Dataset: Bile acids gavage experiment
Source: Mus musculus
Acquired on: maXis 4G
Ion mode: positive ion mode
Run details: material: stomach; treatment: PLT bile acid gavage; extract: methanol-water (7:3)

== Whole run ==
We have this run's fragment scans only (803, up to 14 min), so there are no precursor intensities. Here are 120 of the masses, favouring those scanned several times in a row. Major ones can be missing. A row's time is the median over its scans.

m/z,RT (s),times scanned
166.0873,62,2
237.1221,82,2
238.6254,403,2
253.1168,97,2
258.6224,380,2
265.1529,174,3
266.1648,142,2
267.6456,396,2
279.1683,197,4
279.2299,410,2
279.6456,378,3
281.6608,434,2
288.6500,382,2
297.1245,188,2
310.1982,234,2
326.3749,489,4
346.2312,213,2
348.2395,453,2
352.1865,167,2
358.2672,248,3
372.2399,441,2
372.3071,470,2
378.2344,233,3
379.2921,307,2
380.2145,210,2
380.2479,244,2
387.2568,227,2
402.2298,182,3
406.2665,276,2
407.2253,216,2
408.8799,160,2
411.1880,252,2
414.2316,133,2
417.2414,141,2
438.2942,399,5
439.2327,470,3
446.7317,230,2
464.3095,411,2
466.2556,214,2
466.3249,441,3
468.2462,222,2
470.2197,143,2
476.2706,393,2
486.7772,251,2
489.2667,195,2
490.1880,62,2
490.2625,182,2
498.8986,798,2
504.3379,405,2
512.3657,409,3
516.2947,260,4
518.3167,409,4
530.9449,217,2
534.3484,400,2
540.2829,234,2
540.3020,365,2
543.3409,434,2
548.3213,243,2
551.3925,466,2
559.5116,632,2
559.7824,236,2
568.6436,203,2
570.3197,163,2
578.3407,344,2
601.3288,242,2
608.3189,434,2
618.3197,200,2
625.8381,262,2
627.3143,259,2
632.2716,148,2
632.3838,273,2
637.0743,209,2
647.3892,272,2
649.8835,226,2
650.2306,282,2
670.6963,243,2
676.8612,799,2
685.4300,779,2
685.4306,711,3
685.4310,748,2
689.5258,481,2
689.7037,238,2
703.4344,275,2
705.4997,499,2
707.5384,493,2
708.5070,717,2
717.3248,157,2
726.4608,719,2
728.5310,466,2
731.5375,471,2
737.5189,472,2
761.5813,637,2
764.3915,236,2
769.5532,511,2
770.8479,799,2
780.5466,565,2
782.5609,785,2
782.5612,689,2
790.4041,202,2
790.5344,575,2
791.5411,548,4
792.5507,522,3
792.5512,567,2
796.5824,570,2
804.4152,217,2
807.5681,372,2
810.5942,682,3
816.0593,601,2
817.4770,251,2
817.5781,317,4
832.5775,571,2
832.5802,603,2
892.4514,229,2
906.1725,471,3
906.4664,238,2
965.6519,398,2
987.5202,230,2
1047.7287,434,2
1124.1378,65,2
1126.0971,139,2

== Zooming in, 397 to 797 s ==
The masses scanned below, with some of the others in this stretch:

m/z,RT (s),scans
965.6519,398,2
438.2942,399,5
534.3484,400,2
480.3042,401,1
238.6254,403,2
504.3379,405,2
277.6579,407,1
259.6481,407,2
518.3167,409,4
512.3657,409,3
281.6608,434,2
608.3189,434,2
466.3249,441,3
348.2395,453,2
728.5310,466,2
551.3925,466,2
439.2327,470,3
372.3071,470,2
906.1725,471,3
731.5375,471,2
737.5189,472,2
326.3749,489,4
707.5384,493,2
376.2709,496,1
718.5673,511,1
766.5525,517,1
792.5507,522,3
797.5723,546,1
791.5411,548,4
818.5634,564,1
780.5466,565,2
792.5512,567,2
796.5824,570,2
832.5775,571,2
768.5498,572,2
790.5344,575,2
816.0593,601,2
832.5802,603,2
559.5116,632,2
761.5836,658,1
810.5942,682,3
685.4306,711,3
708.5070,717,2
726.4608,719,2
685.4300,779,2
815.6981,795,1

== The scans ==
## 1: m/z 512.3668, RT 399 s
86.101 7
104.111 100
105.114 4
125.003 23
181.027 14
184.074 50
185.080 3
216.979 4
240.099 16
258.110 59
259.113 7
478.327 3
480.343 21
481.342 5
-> Ion C25H55NO7P+, likely [M+H]+ of C25H54NO7P; structure open. Likely class: Glycerophospholipids.
Structure candidates for C25H54NO7P [M+H]+, most likely first: 1-O-(2-methoxyhexadecyl)-glycerol-3-phosphocholine, CCCCCCCCCCCCCCC(COCC(O)COP(=O)([O-])OCC[N+](C)(C)C)OC: 0.23; CCCCCCCCCCCCCCCC(OC)OCC(O)COP(=O)([O-])OCC[N+](C)(C)C (in silico): 0.13; not listed: 0.64
Annotated peaks: 181.027: C5H10O5P+; 184.074: C5H15NO4P+; 240.099: C8H19NO5P+; 258.110: C8H21NO6P+; 480.343: C24H51NO6P+ loss of CH4O

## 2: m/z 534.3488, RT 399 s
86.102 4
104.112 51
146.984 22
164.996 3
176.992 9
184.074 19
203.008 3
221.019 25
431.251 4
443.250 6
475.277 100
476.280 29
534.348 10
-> Ion C25H54NNaO7P+, likely [M+Na]+ of C25H54NO7P; structure open. Likely class: Glycerophospholipids.
Structure candidates for C25H54NO7P [M+Na]+, most likely first: 1-O-(2-methoxyhexadecyl)-glycerol-3-phosphocholine, CCCCCCCCCCCCCCC(COCC(O)COP(=O)([O-])OCC[N+](C)(C)C)OC: 0.21; CCCCCCCCCCCCCCCCC(O)OCC(O)COP(=O)([O-])OCC[N+](C)(C)C (in silico): 0.05; CCCCCCCCCCCCCCCC(C)(O)OCC(O)COP(=O)([O-])OCC[N+](C)(C)C: 0.04; not listed: 0.70
Annotated peaks: 146.984: C4H4O4P+; 176.992: C3H7NaO5P+; 221.019: C5H11NaO6P+; 475.277: C22H45NaO7P+ loss of C3H9N; 534.348: precursor

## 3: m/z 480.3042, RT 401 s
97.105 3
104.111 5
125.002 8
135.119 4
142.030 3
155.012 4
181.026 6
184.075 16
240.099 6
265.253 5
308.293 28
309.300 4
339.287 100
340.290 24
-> Composition C23H47NO7P+; not identified further. Likely class: Glycerophospholipids.
Annotated peaks: 181.026: C5H10O5P+; 240.099: C8H19NO5P+; 265.253: C18H33O+; 308.293: C20H38NO+ loss of C3H9O6P; 339.287: C21H39O3+ loss of C2H8NO4P

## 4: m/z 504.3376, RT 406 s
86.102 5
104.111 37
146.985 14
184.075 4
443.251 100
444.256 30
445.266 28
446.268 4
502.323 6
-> Composition C24H52NNaO6P+; not identified further. A better scan would help confirm this. Much of the strong signal is not assigned to this ion.

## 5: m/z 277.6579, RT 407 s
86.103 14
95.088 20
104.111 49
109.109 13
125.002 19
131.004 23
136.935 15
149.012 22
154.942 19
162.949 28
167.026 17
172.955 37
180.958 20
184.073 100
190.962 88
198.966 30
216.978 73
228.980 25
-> Likely inorganic or metal-containing ion.

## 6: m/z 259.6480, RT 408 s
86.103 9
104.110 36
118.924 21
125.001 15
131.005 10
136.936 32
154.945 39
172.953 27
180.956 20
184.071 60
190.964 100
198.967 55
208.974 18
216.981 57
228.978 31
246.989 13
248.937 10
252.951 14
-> Likely inorganic or metal-containing ion.

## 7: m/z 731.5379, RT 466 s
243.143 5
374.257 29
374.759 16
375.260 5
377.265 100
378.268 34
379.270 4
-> Composition C42H76NaO8+; not identified further.
Annotated peaks: 377.265: C21H38NaO4+

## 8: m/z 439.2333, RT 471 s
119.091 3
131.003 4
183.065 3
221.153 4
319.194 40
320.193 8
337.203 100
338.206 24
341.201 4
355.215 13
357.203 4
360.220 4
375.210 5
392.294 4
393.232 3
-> Formula candidates: C21H35N4O4S+ 0.10. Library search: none.

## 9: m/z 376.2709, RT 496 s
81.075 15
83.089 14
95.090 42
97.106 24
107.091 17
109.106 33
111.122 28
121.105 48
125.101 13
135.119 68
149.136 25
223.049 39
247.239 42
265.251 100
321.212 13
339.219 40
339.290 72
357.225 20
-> No confident formula. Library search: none.

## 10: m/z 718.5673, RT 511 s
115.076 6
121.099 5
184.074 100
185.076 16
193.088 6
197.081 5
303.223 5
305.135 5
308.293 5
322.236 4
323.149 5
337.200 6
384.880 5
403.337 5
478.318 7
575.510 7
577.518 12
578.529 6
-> Lipid: PC O-32:1 (C40H80NO7P, [M+H]+). Sum composition; the individual chains are not resolved.
Annotated peaks: 115.076: C6H11O2+; 184.074: C5H15NO4P+; 193.088: C11H13O3+; 197.081: C10H13O4+; 403.337: C23H48O3P+; 577.518: C37H69O4+; 578.529: C33H73NO4P+ loss of C7H8O3

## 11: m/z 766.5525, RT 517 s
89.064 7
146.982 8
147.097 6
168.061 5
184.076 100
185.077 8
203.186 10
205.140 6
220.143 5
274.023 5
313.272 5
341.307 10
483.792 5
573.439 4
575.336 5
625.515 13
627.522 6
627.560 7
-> Ion formula probably C40H81NO10P+. Likely class: Glycerophospholipids.
Annotated peaks: 184.076: C12H10NO+; 313.272: C19H37O3+; 341.307: C21H41O3+; 625.515: C34H74O7P+ loss of C6H7NO3; 627.522: C37H71O7+ loss of C3H10NO3P; 627.560: C38H75O6+ loss of C2H6NO4P

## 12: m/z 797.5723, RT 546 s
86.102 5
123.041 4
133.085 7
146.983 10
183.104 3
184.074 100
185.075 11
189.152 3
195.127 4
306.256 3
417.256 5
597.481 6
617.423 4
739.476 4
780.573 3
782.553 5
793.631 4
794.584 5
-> Ion formula probably C44H82N2O8P+.
Annotated peaks: 184.074: C5H15NO4P+; 617.423: C33H62O8P+ loss of C11H20N2

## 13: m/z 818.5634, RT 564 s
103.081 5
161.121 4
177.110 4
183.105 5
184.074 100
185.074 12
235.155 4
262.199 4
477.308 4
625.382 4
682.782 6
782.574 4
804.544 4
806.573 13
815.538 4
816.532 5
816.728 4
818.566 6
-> Composition C45H82NNaO8P+; not identified further. Likely class: Glycerophospholipids. Another ion of the same compound would help confirm this.
Annotated peaks: 235.155: C11H23O5+; 818.566: precursor

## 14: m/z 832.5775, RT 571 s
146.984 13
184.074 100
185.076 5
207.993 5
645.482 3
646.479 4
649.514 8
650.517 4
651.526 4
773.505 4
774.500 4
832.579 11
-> Ion C48H83NO8P+, likely [M+H]+ of C48H82NO8P; structure open. Likely class: Glycerophospholipids.
Annotated peaks: 146.984: C4H4O4P+; 184.074: C5H15NO4P+; 832.579: precursor

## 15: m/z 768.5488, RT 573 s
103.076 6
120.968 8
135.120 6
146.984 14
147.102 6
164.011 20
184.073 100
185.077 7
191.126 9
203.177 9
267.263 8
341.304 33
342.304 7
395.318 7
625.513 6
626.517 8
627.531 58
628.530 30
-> Composition C43H79NO8P+; not identified further. Likely class: Glycerophospholipids.
Annotated peaks: 103.076: C5H11O2+; 120.968: C2H2O4P+; 146.984: C4H4O4P+; 147.102: C7H15O3+; 164.011: C4H7NO4P+; 184.073: C5H15NO4P+; 341.304: C21H41O3+; 395.318: C24H43O4+; 628.530: C40H70NO4+ loss of C3H9O4P

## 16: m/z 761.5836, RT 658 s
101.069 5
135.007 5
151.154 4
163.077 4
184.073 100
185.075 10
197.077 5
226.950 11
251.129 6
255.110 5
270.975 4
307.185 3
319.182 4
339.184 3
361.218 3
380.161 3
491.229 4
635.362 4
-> Ion formula probably C42H83NO8P+. The selected precursor is its M+1 isotope peak.

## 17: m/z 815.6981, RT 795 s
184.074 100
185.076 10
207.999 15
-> Ion C47H96N2O6P+, likely [M+H]+ of C47H95N2O6P; structure open.
Annotated peaks: 184.074: C5H15NO4P+

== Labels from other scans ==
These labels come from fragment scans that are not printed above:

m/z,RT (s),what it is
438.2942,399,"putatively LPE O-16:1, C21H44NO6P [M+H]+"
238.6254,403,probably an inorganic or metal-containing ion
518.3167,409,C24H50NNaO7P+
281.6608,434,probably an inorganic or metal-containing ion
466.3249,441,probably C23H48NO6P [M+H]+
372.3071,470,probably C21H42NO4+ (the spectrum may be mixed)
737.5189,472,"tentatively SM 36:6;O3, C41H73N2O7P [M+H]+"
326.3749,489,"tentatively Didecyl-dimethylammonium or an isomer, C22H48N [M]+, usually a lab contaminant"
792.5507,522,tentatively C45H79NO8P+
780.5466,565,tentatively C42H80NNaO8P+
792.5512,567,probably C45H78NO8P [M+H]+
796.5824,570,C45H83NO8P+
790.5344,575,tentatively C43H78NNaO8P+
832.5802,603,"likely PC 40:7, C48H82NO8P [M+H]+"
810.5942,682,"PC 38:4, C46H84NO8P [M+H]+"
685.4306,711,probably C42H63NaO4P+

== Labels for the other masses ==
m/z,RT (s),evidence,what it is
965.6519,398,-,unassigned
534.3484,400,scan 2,probably C25H54NO7P [M+Na]+
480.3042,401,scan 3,C23H47NO7P+
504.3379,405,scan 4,probably C24H52NNaO6P+ (the spectrum may be mixed)
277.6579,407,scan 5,probably an inorganic or metal-containing ion
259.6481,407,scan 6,probably an inorganic or metal-containing ion
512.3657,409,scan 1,probably C25H54NO7P [M+H]+
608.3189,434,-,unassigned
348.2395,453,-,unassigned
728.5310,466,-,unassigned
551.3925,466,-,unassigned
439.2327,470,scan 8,unassigned
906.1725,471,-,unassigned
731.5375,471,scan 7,C42H76NaO8+
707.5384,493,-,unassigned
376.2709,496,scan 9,unassigned
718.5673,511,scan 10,"PC O-32:1, C40H80NO7P [M+H]+"
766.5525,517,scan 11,tentatively C40H81NO10P+
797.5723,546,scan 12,tentatively C44H82N2O8P+
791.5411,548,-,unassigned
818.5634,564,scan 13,probably C45H82NNaO8P+
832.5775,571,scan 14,probably C48H82NO8P [M+H]+
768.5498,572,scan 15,C43H79NO8P+
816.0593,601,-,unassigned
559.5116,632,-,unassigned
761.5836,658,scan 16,perhaps an isotope peak of C42H83NO8P+
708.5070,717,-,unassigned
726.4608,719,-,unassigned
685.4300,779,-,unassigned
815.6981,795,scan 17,probably C47H95N2O6P [M+H]+